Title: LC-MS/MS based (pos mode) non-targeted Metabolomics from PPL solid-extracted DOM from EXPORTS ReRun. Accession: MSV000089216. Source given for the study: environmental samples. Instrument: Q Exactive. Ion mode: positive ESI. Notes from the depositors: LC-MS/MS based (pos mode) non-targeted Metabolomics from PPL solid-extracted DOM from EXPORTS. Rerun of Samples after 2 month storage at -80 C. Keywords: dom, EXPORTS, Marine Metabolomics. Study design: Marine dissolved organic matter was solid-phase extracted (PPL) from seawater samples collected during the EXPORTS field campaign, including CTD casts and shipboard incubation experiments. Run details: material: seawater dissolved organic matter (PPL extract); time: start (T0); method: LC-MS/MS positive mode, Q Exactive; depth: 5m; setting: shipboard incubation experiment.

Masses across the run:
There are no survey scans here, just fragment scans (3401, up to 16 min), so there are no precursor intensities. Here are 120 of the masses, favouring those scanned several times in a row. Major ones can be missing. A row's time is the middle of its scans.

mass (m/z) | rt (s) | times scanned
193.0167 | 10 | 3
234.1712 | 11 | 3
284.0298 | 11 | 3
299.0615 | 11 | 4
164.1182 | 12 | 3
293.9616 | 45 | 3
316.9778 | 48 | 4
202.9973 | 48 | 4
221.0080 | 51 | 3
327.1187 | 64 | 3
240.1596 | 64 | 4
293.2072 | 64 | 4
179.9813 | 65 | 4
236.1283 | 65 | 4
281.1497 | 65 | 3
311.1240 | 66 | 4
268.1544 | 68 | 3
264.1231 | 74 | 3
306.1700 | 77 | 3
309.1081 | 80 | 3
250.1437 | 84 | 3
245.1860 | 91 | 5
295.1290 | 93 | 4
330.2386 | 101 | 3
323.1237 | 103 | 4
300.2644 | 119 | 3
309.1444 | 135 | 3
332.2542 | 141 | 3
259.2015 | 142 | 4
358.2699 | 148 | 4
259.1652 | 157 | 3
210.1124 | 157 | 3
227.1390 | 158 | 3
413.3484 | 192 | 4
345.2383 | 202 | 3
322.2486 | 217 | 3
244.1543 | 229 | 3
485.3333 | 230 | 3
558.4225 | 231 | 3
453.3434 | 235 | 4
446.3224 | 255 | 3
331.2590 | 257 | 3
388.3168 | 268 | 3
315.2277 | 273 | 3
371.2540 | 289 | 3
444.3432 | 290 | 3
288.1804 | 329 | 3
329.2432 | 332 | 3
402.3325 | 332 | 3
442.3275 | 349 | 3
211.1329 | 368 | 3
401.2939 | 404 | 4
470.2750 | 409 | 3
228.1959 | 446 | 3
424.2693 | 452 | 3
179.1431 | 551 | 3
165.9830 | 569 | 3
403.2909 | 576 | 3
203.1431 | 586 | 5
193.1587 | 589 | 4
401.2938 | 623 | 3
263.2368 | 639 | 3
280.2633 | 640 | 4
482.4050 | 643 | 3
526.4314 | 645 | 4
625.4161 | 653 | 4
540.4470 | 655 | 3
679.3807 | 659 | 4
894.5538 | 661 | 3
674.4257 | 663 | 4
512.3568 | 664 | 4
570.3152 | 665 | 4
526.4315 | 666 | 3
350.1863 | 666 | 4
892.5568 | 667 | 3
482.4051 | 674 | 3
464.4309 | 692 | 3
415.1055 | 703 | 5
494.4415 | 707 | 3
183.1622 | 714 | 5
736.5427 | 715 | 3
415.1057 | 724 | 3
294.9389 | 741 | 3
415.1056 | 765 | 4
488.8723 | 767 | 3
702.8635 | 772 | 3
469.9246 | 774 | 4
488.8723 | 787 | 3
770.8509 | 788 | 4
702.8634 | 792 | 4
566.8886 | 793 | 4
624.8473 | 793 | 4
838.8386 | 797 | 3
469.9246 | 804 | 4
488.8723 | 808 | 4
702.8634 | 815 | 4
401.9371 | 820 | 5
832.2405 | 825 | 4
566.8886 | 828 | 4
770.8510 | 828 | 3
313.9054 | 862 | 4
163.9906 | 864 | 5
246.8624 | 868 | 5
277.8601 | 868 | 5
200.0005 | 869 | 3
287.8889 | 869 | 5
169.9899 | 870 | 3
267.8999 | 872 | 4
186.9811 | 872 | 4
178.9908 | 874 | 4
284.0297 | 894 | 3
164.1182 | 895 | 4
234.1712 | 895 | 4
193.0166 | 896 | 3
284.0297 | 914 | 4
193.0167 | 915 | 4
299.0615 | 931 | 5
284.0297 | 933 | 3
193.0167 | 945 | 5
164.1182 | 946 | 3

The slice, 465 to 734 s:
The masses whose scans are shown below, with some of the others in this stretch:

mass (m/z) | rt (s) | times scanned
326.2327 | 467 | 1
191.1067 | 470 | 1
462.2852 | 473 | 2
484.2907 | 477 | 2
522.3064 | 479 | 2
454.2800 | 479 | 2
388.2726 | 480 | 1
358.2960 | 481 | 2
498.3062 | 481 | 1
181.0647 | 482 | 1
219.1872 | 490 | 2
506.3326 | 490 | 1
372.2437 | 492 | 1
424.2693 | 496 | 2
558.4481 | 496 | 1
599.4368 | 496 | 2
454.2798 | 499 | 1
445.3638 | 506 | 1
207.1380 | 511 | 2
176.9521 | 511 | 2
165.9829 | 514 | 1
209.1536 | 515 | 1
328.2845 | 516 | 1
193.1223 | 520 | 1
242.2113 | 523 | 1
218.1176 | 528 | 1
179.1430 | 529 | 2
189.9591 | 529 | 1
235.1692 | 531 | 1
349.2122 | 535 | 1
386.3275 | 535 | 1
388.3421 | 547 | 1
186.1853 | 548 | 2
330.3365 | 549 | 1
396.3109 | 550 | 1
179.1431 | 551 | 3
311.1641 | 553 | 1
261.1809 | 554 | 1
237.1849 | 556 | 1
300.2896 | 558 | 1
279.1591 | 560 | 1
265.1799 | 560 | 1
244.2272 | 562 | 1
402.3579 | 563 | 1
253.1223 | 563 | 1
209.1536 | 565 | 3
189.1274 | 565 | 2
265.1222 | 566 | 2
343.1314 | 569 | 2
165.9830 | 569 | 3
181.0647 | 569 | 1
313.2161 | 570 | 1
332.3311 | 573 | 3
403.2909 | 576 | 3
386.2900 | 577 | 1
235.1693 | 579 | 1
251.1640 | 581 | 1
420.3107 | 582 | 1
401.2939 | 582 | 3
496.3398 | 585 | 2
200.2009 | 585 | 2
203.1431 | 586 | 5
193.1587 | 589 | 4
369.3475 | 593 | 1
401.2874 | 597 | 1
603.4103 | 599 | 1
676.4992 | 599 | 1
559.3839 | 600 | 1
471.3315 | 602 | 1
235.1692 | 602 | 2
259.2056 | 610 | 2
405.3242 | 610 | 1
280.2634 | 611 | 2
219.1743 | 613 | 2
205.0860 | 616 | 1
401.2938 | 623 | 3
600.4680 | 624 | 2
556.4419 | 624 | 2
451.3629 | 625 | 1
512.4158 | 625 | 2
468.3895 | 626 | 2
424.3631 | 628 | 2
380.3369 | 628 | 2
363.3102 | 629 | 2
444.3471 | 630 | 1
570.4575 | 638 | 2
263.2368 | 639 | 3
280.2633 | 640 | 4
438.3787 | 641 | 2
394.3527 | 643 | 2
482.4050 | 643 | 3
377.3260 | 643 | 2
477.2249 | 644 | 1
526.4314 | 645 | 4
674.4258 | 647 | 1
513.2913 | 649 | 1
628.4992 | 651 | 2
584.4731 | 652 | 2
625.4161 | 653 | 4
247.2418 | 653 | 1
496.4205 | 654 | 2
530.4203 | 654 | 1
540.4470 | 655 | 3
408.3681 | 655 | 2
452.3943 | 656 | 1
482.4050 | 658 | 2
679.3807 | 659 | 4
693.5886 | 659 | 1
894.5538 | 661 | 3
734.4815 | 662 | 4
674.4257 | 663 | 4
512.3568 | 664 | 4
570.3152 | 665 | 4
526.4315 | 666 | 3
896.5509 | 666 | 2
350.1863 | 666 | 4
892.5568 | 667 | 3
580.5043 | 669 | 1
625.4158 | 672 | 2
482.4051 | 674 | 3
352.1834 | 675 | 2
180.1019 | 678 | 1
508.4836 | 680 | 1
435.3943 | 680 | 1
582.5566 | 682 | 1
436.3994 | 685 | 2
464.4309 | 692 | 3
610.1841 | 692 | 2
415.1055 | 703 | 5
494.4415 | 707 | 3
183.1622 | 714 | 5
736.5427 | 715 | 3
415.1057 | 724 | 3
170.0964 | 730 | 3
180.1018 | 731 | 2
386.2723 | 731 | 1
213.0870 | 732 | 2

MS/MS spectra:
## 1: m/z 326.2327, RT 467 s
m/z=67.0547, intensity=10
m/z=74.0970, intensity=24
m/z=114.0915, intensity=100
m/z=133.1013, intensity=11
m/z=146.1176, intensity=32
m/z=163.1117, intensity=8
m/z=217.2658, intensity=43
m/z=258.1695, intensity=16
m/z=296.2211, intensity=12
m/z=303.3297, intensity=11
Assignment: Likely formula C18H31NO4 ([M+H]+, ion C18H32NO4+).
Peak formulas, by exact mass: 163.1117 C11H15O+; 146.1176 C7H16NO2+; 133.1013 C10H13+; 114.0915 C6H12NO+; 74.0970 C4H12N+; 67.0547 C5H7+

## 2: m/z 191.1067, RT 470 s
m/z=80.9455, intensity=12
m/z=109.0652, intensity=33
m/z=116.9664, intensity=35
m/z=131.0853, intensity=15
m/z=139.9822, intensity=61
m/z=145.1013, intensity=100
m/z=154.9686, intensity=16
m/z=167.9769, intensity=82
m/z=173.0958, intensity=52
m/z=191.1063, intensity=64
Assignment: The ion is C12H15O2+.

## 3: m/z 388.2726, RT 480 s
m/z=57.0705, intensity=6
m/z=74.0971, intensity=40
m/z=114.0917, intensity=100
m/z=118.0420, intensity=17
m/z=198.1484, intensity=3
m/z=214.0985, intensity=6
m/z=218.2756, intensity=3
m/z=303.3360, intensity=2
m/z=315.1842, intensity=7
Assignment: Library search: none. No formula scored well. Small ions: 114.0917 C6H12NO+, 74.0971 C4H12N+, 57.0705 C4H9+.

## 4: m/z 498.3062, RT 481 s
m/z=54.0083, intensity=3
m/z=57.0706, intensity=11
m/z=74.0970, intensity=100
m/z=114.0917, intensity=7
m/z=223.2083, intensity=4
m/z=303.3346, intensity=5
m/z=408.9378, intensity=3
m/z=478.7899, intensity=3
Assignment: Ion formula probably C26H44NO8+. Another ion of the same compound would help confirm this.
Peak formulas, by exact mass: 114.0917 C6H12NO+; 74.0970 C4H12N+; 57.0706 C4H9+

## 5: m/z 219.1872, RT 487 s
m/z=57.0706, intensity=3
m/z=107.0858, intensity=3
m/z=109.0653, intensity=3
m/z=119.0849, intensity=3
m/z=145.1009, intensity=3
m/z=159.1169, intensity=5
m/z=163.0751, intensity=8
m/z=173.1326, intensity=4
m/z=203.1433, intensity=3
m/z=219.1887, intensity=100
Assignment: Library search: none. No formula scored well. Small ions: 173.1326 C13H17+, 159.1169 C12H15+, 107.0858 C8H11+, 57.0706 C4H9+.

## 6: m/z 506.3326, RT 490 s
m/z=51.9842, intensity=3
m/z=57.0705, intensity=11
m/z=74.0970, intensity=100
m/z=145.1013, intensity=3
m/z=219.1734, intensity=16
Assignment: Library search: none. No formula scored well. Small ions: 74.0970 C4H12N+, 57.0705 C4H9+.

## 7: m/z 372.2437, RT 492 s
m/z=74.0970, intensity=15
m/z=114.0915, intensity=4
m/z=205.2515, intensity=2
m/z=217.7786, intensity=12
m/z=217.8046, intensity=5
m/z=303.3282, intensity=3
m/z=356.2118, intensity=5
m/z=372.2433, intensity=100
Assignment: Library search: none. No formula scored well. Small ions: 114.0915 C6H12NO+, 74.0970 C4H12N+.

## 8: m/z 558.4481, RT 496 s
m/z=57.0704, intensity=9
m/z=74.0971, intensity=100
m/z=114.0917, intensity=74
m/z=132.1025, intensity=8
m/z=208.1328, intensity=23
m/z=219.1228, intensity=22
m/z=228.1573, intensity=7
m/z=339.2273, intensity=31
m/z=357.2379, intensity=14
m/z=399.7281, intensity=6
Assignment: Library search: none. No formula scored well. Small ions: 132.1025 C6H14NO2+, 114.0917 C6H12NO+, 74.0971 C4H12N+, 57.0704 C4H9+.

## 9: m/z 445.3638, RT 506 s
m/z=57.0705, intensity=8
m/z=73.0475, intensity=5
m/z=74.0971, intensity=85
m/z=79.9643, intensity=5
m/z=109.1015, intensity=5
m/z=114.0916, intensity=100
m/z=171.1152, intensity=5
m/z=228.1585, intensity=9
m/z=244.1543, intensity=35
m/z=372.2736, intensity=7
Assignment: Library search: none. Tentative formulas, best first: C24H49N2O5+ 0.84. If right, neutral C24H48N2O5, [M+H]+. Under C24H49N2O5+: peaks explained: 244.1543 C12H22NO4+, 114.0916 C6H12NO+, 109.1015 C8H13+, 74.0971 C4H12N+, 57.0705 C4H9+.

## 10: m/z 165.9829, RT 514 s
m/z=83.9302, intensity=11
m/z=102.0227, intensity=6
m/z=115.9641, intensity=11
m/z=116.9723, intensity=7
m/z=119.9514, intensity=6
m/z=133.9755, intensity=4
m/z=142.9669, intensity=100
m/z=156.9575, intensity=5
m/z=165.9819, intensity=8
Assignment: Likely inorganic or metal-containing ion.

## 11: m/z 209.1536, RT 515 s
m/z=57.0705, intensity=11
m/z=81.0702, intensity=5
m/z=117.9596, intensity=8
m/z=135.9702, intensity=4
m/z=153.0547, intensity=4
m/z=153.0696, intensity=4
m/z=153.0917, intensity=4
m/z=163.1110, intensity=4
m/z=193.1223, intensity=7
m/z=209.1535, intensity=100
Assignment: Ion formula probably C13H21O2+.
Peak formulas, by exact mass: 209.1535 precursor; 193.1223 C12H17O2+ (loss of CH4); 153.0917 C9H13O2+ (loss of C4H8); 81.0702 C6H9+; 57.0705 C4H9+

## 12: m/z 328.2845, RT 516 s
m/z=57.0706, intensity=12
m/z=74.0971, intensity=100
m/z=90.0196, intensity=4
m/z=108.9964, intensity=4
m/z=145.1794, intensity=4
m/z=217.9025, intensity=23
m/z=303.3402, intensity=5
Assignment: The ion is C19H38NO3+.
Peak formulas, by exact mass: 74.0971 C4H12N+; 57.0706 C4H9+

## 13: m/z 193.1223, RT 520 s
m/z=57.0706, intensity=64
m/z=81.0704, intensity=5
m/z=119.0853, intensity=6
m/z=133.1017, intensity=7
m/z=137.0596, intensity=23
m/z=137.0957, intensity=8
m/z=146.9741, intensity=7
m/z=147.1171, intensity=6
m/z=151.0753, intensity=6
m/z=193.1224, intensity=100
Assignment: Likely formula C12H16O2 ([M+H]+, ion C12H17O2+).
Peak formulas, by exact mass: 193.1224 precursor; 151.0753 C9H11O2+ (loss of C3H6); 147.1171 C11H15+ (loss of CH2O2); 137.0957 C9H13O+ (loss of C3H4O); 137.0596 C8H9O2+ (loss of C4H8); 133.1017 C10H13+ (loss of C2H4O2); 119.0853 C9H11+ (loss of C3H6O2); 81.0704 C6H9+; 57.0706 C4H9+
Structure candidates for C12H16O2 [M+H]+, most likely first: 3-tert-butyl-4-methoxybenzaldehyde, COc1ccc(C=O)cc1C(C)(C)C 10%; 5-tert-butyl-2-methoxybenzaldehyde, COc1ccc(C(C)(C)C)cc1C=O 5%; something else 85%

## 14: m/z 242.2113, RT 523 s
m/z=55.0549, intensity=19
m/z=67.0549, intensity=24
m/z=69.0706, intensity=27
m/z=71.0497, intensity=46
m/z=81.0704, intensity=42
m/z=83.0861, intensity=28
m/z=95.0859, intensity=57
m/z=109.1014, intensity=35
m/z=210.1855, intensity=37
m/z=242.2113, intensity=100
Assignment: The ion is C14H28NO2+.
Peak formulas, by exact mass: 242.2113 precursor; 210.1855 C13H24NO+ (loss of CH4O); 109.1014 C8H13+; 95.0859 C7H11+; 83.0861 C6H11+; 81.0704 C6H9+; 71.0497 C4H7O+; 69.0706 C5H9+; 67.0549 C5H7+; 55.0549 C4H7+

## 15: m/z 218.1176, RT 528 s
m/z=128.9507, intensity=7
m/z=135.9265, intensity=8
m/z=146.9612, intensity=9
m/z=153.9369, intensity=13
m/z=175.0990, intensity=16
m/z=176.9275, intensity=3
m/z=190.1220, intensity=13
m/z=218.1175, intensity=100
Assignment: Ion formula probably C13H16NO2+. The call may need more than this one scan.

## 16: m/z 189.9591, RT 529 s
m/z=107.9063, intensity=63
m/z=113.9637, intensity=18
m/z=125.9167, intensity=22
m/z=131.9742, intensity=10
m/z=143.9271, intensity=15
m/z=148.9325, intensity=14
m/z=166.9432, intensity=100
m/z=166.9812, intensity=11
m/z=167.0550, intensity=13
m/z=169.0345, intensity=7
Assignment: Likely inorganic or metal-containing ion.

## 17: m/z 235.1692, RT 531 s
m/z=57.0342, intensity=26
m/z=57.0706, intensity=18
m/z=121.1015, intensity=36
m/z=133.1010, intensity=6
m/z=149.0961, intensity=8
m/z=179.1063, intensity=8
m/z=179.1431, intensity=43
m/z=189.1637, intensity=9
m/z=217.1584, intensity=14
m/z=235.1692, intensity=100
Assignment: The ion is C15H23O2+.
Peak formulas, by exact mass: 235.1692 precursor; 217.1584 C15H21O+ (loss of H2O); 189.1637 C14H21+ (loss of CH2O2); 179.1431 C12H19O+ (loss of C3H4O); 179.1063 C11H15O2+ (loss of C4H8); 149.0961 C10H13O+ (loss of C5H10O); 133.1010 C10H13+; 121.1015 C9H13+; 57.0706 C4H9+; 57.0342 C3H5O+

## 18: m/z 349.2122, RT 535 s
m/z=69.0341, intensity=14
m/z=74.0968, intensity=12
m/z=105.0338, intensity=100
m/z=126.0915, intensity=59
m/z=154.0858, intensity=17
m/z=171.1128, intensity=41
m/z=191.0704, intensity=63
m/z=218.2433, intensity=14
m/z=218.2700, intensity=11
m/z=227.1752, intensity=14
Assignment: Likely formula C19H28N2O4 ([M+H]+, ion C19H29N2O4+).
Peak formulas, by exact mass: 227.1752 C12H23N2O2+; 191.0704 C11H11O3+; 171.1128 C8H15N2O2+; 154.0858 C8H12NO2+; 126.0915 C7H12NO+; 105.0338 C7H5O+; 74.0968 C4H12N+; 69.0341 C4H5O+

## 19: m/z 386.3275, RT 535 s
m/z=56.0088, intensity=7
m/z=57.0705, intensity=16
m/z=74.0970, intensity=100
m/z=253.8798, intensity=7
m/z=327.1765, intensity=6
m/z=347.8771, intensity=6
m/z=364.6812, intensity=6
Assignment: Ion formula probably C22H44NO4+.
Peak formulas, by exact mass: 74.0970 C4H12N+; 57.0705 C4H9+
Structure candidates for C22H40O4 [M+NH4]+, most likely first: Octadecyl fumarate, CCCCCCCCCCCCCCCCCCOC(=O)C=CC(=O)O 13%; something else 87%

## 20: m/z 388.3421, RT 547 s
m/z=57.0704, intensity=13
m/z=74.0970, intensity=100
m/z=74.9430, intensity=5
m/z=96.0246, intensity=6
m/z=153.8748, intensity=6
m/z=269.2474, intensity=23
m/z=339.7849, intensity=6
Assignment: The ion is C22H46NO4+.
Peak formulas, by exact mass: 269.2474 C17H33O2+; 57.0704 C4H9+

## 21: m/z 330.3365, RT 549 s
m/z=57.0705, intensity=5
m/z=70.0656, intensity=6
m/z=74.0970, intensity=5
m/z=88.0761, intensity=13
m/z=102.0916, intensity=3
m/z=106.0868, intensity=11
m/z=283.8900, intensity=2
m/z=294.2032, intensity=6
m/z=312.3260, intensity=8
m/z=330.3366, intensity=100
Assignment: The ion is C20H44NO2+.
Peak formulas, by exact mass: 330.3366 precursor; 312.3260 C20H42NO+ (loss of H2O); 57.0705 C4H9+

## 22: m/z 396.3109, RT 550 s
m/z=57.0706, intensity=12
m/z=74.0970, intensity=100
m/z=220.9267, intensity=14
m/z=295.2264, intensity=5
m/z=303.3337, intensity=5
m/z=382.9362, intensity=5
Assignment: The ion is C23H42NO4+.
Peak formulas, by exact mass: 74.0970 C4H12N+; 57.0706 C4H9+

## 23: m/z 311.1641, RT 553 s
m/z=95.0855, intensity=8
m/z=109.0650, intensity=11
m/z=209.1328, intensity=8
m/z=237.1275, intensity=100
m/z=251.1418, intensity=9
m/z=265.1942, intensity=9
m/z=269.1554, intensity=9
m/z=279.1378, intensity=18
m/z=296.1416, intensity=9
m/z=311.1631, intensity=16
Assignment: The ion is C20H23O3+.
Peak formulas, by exact mass: 311.1631 precursor; 279.1378 C19H19O2+ (loss of CH4O); 237.1275 C17H17O+ (loss of C3H6O2); 209.1328 C16H17+; 109.0650 C7H9O+; 95.0855 C7H11+

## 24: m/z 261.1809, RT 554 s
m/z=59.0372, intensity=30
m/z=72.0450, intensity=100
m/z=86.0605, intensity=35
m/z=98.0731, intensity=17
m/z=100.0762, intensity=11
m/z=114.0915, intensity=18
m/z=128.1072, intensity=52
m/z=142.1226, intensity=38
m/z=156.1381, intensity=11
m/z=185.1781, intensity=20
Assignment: Likely formula C12H24N2O4 ([M+H]+, ion C12H25N2O4+).
Peak formulas, by exact mass: 156.1381 C9H18NO+; 142.1226 C8H16NO+; 128.1072 C7H14NO+; 114.0915 C6H12NO+; 100.0762 C5H10NO+; 86.0605 C4H8NO+; 72.0450 C3H6NO+

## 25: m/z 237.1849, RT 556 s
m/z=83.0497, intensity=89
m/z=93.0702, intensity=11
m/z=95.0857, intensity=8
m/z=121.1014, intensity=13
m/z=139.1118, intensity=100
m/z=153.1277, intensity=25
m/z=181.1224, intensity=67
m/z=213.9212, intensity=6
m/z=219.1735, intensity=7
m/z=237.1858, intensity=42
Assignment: The ion is C15H25O2+.
Peak formulas, by exact mass: 237.1858 precursor; 181.1224 C11H17O2+ (loss of C4H8); 153.1277 C10H17O+ (loss of C5H8O); 139.1118 C9H15O+ (loss of C6H10O); 121.1014 C9H13+; 95.0857 C7H11+; 93.0702 C7H9+; 83.0497 C5H7O+

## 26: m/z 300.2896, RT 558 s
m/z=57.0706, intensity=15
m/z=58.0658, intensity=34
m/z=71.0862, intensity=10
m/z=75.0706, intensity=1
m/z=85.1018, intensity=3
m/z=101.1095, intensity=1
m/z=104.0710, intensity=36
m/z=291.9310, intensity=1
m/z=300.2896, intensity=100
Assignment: The ion is C18H38NO2+.
Peak formulas, by exact mass: 300.2896 precursor; 104.0710 C4H10NO2+; 85.1018 C6H13+; 71.0862 C5H11+; 58.0658 C3H8N+; 57.0706 C4H9+
Structure candidates, most likely first: laurcetium, CCCCCCCCCCCC[N+](C)(C)CC(=O)OCC as [M]+ 6%; carboxymethyl-dimethyl-tetradecylazanium, CCCCCCCCCCCCCC[N+](C)(C)CC(=O)O as [M+H]+ 4%; something else 90%

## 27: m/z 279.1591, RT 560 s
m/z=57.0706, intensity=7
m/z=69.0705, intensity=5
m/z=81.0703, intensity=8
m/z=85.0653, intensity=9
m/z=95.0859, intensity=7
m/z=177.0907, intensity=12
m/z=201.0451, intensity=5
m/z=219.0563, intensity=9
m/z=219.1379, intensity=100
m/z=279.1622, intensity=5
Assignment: The ion is C16H23O4+.
Peak formulas, by exact mass: 279.1622 precursor; 219.1379 C14H19O2+ (loss of C2H4O2); 177.0907 C11H13O2+; 95.0859 C7H11+; 85.0653 C5H9O+; 81.0703 C6H9+; 69.0705 C5H9+; 57.0706 C4H9+

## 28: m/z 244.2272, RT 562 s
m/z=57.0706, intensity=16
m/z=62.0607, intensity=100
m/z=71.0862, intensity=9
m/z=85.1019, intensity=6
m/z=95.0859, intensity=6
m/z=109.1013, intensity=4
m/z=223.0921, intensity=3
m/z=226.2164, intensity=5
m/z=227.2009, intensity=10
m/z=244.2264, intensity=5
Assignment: C14H29NO2, seen as [M+H]+. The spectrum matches N-lauroylethanolamine, CCCCCCCCCCCC(=O)NCCO (MSI level 2). Lipid shorthand: NAE 12:0. Chain, branch and double-bond positions are not determined.
Peak formulas, by exact mass: 244.2264 precursor; 227.2009 C14H27O2+ (loss of NH3); 226.2164 C14H28NO+ (loss of H2O); 109.1013 C8H13+; 95.0859 C7H11+; 71.0862 C5H11+; 62.0607 C2H8NO+; 57.0706 C4H9+

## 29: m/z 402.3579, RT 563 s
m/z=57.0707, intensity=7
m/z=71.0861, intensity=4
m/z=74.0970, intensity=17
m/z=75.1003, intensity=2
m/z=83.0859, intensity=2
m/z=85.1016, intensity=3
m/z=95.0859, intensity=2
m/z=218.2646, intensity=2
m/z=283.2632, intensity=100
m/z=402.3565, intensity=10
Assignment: The ion is C23H48NO4+.
Peak formulas, by exact mass: 402.3565 precursor; 283.2632 C18H35O2+; 74.0970 C4H12N+; 57.0707 C4H9+
Structure candidates for C23H48NO4 [M]+, most likely first: 2-hexadecanoyloxyethyl-bis(2-hydroxyethyl)-methylazanium, CCCCCCCCCCCCCCCC(=O)OCC[N+](C)(CCO)CCO 37%; something else 63%

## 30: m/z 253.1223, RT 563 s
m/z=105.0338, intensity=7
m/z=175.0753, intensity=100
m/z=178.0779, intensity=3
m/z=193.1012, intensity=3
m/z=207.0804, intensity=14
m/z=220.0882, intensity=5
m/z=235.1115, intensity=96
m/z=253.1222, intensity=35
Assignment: Likely formula C17H16O2 ([M+H]+, ion C17H17O2+).
Peak formulas, by exact mass: 253.1222 precursor; 235.1115 C17H15O+ (loss of H2O); 207.0804 C15H11O+ (loss of C2H6O); 175.0753 C11H11O2+ (loss of C6H6); 105.0338 C7H5O+

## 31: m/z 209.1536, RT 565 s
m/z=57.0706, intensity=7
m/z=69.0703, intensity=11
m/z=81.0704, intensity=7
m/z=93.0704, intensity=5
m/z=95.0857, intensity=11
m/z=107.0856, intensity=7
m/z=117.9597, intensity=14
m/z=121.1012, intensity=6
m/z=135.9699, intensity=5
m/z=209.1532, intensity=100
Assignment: The ion is C13H21O2+.
Peak formulas, by exact mass: 209.1532 precursor; 121.1012 C9H13+ (loss of C4H8O2); 107.0856 C8H11+; 95.0857 C7H11+; 93.0704 C7H9+; 81.0704 C6H9+; 69.0703 C5H9+; 57.0706 C4H9+

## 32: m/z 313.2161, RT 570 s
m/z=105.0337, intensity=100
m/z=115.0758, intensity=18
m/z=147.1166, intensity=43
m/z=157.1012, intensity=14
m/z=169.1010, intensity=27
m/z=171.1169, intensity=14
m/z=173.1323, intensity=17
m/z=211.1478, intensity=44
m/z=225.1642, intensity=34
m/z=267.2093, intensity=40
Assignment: The ion is C21H29O2+.
Peak formulas, by exact mass: 225.1642 C17H21+ (loss of C4H8O2); 211.1478 C16H19+; 173.1323 C13H17+; 171.1169 C13H15+; 169.1010 C13H13+; 157.1012 C12H13+; 147.1166 C11H15+; 115.0758 C6H11O2+; 105.0337 C7H5O+

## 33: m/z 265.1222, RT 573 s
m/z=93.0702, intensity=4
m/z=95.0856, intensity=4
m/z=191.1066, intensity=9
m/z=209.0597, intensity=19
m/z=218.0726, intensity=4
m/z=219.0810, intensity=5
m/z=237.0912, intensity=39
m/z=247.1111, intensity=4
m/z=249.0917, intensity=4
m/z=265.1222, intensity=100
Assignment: The ion is C18H17O2+.
Peak formulas, by exact mass: 265.1222 precursor; 249.0917 C17H13O2+ (loss of CH4); 237.0912 C16H13O2+ (loss of C2H4); 219.0810 C16H11O+ (loss of C2H6O); 218.0726 C16H10O+•; 209.0597 C14H9O2+ (loss of C4H8); 95.0856 C7H11+; 93.0702 C7H9+

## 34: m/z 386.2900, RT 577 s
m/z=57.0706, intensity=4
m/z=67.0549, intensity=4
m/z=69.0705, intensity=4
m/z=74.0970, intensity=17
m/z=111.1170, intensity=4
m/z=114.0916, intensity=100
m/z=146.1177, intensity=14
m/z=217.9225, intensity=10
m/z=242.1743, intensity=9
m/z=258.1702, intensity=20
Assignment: Likely formula C21H39NO5 ([M+H]+, ion C21H40NO5+).
Peak formulas, by exact mass: 258.1702 C13H24NO4+; 146.1177 C7H16NO2+; 114.0916 C6H12NO+; 74.0970 C4H12N+; 69.0705 C5H9+; 67.0549 C5H7+

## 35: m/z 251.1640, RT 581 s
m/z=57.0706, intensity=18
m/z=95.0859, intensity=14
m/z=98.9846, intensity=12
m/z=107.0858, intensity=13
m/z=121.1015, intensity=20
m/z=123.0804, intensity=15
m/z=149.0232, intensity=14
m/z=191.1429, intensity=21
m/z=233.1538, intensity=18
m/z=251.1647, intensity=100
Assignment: The ion is C15H23O3+.
Peak formulas, by exact mass: 251.1647 precursor; 233.1538 C15H21O2+ (loss of H2O); 191.1429 C13H19O+ (loss of C2H4O2); 123.0804 C8H11O+; 121.1015 C9H13+; 107.0858 C8H11+; 95.0859 C7H11+; 57.0706 C4H9+

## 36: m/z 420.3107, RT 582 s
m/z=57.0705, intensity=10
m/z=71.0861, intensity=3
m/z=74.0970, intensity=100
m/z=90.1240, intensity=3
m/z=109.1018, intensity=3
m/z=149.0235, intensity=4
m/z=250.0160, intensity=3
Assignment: The ion is C25H42NO4+.
Peak formulas, by exact mass: 74.0970 C4H12N+; 57.0705 C4H9+

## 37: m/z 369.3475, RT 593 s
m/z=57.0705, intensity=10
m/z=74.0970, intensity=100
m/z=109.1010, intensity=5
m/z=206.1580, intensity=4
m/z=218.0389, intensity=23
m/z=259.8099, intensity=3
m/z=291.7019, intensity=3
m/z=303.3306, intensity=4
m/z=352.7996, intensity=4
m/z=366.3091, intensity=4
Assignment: The ion is C22H45N2O2+. A better scan would help confirm this.
Peak formulas, by exact mass: 109.1010 C8H13+; 74.0970 C4H12N+; 57.0705 C4H9+

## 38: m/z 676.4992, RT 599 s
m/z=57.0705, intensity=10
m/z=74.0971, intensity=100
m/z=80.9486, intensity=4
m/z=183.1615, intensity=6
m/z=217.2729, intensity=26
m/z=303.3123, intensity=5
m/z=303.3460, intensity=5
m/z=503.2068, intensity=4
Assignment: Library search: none. Tentative formulas, best first: C36H70NO10+ 0.21. Small ions: 74.0971 C4H12N+, 57.0705 C4H9+.

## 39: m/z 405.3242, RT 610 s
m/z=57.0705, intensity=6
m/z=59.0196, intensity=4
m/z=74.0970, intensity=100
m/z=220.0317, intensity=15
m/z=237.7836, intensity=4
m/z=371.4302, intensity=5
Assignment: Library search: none. No formula scored well. Small ions: 74.0970 C4H12N+, 57.0705 C4H9+.

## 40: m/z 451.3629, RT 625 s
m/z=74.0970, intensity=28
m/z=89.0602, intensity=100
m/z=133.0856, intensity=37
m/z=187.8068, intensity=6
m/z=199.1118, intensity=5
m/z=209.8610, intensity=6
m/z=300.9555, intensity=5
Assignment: Tentatively Hexaethylene glycol monododecyl ether, CCCCCCCCCCCCOCCOCCOCCOCCOCCOCCO or a related isomer (C24H50O7, [M+H]+).

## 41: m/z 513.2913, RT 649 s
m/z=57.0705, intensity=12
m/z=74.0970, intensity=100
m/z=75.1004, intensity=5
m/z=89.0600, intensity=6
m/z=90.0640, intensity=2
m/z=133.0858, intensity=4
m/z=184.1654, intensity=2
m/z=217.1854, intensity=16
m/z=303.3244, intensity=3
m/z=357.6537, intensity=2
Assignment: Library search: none. No formula scored well. Small ions: 89.0600 C4H9O2+, 74.0970 C4H12N+, 57.0705 C4H9+.

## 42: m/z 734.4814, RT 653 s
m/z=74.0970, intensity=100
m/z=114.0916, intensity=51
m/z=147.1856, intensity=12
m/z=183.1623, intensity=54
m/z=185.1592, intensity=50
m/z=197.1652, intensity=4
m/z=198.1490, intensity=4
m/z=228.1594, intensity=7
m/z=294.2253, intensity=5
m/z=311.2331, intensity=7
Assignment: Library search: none. No formula scored well. Small ions: 114.0916 C6H12NO+, 74.0970 C4H12N+.

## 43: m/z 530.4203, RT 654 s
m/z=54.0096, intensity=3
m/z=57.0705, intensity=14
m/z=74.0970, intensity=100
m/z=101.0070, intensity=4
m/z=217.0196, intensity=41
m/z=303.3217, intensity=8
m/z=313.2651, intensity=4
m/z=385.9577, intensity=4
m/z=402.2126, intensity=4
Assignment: The ion is C33H56NO4+. A better scan would help confirm this.
Peak formulas, by exact mass: 74.0970 C4H12N+; 57.0705 C4H9+

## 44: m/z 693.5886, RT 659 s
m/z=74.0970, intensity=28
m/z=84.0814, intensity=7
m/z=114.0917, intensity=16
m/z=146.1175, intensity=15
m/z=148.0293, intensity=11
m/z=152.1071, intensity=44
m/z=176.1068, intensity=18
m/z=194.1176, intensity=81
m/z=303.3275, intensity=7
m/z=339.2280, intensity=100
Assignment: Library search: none. No formula scored well. Small ions: 152.1071 C9H14NO+, 146.1175 C7H16NO2+, 114.0917 C6H12NO+, 84.0814 C5H10N+, 74.0970 C4H12N+.

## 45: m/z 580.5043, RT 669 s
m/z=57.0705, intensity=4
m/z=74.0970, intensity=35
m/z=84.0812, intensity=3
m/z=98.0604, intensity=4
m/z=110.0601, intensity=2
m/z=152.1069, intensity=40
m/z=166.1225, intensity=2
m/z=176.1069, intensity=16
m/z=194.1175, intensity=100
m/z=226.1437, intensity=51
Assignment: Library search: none. Tentative formulas, best first: C34H66N3O4+ 0.51. Under C34H66N3O4+: fragments: 226.1437 C12H20NO3+, 194.1175 C11H16NO2+, 176.1069 C11H14NO+, 152.1069 C9H14NO+, 74.0970 C4H12N+, 57.0705 C4H9+.

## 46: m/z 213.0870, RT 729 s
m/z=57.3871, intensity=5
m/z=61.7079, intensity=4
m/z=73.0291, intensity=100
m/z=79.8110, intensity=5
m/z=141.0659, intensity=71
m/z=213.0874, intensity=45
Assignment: Likely formula C9H12N2O4 ([M+H]+, ion C9H13N2O4+).
Peak formulas, by exact mass: 213.0874 precursor; 141.0659 C6H9N2O2+ (loss of C3H4O2); 73.0291 C3H5O2+
Structure candidates for C9H12N2O4 [M+H]+, most likely first: 3-[3-(2-carboxyethyl)imidazol-3-ium-1-yl]propanoic acid, O=C([O-])CC[n+]1ccn(CCC(=O)O)c1 15%; something else 85%

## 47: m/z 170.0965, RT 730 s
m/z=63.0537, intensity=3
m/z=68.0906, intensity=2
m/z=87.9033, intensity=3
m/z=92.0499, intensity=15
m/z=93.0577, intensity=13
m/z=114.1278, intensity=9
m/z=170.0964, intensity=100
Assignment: The ion is C12H12N+. A better scan would help confirm this.
Peak formulas, by exact mass: 170.0964 precursor; 93.0577 C6H7N+•; 92.0499 C6H6N+ (loss of C6H6)

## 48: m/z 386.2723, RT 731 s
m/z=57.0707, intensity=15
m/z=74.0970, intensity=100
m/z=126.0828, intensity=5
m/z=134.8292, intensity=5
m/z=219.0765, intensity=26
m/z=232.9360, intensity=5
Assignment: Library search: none. Tentative formulas, best first: C21H40NO3S+ 0.43. Small ions: 74.0970 C4H12N+.

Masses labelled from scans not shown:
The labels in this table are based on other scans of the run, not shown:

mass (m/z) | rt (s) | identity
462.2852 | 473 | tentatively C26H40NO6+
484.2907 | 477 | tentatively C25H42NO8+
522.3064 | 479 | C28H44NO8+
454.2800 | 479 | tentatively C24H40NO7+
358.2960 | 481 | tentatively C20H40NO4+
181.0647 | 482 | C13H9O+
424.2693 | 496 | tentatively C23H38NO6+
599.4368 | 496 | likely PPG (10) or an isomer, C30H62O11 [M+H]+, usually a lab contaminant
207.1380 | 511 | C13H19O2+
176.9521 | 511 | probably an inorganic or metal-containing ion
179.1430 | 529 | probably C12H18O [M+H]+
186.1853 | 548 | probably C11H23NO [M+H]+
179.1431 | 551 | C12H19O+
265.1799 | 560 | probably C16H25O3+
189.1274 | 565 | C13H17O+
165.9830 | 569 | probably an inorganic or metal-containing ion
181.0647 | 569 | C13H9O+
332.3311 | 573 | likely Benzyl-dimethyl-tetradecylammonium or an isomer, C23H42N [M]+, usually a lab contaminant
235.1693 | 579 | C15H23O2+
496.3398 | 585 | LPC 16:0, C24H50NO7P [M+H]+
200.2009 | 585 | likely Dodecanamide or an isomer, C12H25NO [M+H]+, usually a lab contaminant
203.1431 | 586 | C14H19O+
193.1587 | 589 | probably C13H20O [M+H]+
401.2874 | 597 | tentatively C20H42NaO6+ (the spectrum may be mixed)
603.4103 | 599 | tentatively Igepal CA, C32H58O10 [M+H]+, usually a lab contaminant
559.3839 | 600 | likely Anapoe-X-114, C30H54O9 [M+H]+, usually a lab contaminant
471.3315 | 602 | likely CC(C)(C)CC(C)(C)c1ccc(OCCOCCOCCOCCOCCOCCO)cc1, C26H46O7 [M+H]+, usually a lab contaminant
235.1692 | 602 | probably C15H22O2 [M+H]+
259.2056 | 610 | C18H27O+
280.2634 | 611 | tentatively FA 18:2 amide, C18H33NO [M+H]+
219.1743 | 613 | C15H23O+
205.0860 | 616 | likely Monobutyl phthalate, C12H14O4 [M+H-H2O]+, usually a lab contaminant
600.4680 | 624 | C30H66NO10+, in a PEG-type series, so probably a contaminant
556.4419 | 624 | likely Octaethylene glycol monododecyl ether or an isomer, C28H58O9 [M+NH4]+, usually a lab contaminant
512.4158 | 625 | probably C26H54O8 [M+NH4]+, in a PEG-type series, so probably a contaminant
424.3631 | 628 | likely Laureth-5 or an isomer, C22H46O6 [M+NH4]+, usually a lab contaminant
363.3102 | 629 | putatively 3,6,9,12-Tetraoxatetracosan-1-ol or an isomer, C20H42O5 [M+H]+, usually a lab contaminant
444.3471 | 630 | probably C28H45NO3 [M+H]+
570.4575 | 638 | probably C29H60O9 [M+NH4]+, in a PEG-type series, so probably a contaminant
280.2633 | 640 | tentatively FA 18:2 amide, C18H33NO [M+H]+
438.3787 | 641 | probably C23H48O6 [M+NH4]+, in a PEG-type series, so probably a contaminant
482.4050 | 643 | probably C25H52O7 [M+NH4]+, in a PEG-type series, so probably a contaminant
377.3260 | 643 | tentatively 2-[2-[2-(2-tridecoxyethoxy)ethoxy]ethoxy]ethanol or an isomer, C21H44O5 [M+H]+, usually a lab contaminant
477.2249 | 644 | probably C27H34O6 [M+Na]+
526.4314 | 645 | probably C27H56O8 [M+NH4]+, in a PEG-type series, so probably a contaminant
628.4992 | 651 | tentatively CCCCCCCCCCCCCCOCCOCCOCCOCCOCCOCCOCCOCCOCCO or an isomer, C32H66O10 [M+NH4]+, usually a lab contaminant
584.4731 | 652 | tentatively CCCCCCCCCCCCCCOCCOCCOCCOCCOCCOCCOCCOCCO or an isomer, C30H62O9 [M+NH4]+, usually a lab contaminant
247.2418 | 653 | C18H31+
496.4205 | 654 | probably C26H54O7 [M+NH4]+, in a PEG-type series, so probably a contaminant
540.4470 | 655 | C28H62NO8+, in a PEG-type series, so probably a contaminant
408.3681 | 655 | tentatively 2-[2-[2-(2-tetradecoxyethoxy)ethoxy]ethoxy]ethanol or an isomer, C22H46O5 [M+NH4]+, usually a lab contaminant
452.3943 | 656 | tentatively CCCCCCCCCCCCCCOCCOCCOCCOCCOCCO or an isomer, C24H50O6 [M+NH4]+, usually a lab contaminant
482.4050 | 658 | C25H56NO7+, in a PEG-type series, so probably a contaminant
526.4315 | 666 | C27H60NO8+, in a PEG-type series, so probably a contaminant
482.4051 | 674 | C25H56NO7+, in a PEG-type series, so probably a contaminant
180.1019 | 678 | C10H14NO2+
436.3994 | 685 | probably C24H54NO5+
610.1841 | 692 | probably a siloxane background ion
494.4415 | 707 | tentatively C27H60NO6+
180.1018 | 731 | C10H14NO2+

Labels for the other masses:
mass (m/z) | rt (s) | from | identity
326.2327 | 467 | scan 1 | probably C18H31NO4 [M+H]+
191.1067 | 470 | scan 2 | probably C12H15O2+
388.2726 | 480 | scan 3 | unlabelled
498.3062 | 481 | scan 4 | tentatively C26H44NO8+
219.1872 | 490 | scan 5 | unlabelled
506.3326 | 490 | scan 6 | unlabelled
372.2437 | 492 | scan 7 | unlabelled
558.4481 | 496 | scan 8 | unlabelled
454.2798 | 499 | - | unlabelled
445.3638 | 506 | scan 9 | unlabelled
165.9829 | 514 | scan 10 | probably an inorganic or metal-containing ion
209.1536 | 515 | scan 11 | tentatively C13H21O2+
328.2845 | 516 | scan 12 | C19H38NO3+
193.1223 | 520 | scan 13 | probably C12H16O2 [M+H]+
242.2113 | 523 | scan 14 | C14H28NO2+
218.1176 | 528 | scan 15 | tentatively C13H16NO2+
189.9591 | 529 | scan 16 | probably an inorganic or metal-containing ion
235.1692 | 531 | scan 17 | C15H23O2+
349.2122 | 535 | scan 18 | probably C19H28N2O4 [M+H]+
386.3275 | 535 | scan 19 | tentatively C22H44NO4+
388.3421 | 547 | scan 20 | C22H46NO4+
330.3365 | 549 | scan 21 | C20H44NO2+
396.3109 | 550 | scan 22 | C23H42NO4+
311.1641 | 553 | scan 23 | C20H23O3+
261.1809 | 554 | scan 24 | probably C12H24N2O4 [M+H]+
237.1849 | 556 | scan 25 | C15H25O2+
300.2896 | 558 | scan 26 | C18H38NO2+
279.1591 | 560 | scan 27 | C16H23O4+
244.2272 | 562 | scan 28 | putatively N-lauroylethanolamine or an isomer, C14H29NO2 [M+H]+
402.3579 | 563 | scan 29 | C23H48NO4+
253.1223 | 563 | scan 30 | probably C17H16O2 [M+H]+
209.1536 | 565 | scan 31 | C13H21O2+
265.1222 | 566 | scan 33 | C18H17O2+
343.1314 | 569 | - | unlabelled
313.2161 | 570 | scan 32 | C21H29O2+
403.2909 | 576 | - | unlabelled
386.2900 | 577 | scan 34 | probably C21H39NO5 [M+H]+
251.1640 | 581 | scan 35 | C15H23O3+
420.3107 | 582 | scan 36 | C25H42NO4+
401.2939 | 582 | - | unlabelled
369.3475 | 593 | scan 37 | probably C22H45N2O2+
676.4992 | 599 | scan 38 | unlabelled
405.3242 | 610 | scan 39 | unlabelled
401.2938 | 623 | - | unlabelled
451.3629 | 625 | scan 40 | tentatively Hexaethylene glycol monododecyl ether or an isomer, C24H50O7 [M+H]+, usually a lab contaminant
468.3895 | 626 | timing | probably [M+NH4]+ of the molecule that gives 451.3629 (tentatively Hexaethylene glycol monododecyl ether or an isomer), usually a lab contaminant
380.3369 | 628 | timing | probably [M+NH4]+ of the molecule that gives 363.3102 (putatively 3,6,9,12-Tetraoxatetracosan-1-ol or an isomer), usually a lab contaminant
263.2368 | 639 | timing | probably [M+H-NH3]+ of the molecule that gives 280.2633 (tentatively FA 18:2 amide)
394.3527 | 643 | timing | probably [M+NH4]+ of the molecule that gives 377.3260 (C21H44O5), usually a lab contaminant
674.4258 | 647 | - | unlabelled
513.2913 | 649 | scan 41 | unlabelled
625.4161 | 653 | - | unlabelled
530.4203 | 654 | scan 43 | probably C33H56NO4+
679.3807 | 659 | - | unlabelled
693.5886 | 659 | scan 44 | unlabelled
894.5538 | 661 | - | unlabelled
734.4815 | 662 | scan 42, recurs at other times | unlabelled (perhaps background, or a peak's tail)
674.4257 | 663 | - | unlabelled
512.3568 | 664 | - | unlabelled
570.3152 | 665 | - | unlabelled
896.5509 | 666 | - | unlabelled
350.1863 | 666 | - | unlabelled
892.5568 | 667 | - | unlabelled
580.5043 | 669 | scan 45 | unlabelled
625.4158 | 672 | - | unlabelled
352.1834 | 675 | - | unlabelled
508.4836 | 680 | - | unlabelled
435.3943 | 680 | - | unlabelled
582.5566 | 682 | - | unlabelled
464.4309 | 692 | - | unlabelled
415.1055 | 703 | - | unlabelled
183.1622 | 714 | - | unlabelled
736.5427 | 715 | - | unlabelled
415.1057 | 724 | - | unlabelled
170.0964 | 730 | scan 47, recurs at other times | probably C12H12N+ (perhaps background, or a peak's tail)
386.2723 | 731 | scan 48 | unlabelled
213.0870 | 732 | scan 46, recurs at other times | probably C9H12N2O4 [M+H]+ (perhaps background, or a peak's tail)

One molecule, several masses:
- At 625 s, 2 masses probably come from one molecule, tentatively Hexaethylene glycol monododecyl ether or an isomer (C24H50O7), usually a lab contaminant: 451.3629 [M+H]+ and 468.3895 [M+NH4]+.
- At 629 s, 2 masses probably come from one molecule, putatively 3,6,9,12-Tetraoxatetracosan-1-ol or an isomer (C20H42O5), usually a lab contaminant: 363.3102 [M+H]+ and 380.3369 [M+NH4]+.
- At 640 s, 2 masses probably come from one molecule, tentatively FA 18:2 amide (C18H33NO): 280.2633 [M+H]+ and 263.2368 [M+H-NH3]+.
- At 643 s, 2 masses probably come from one molecule, tentatively 2-[2-[2-(2-tridecoxyethoxy)ethoxy]ethoxy]ethanol or an isomer (C21H44O5), usually a lab contaminant: 377.3260 [M+H]+ and 394.3527 [M+NH4]+.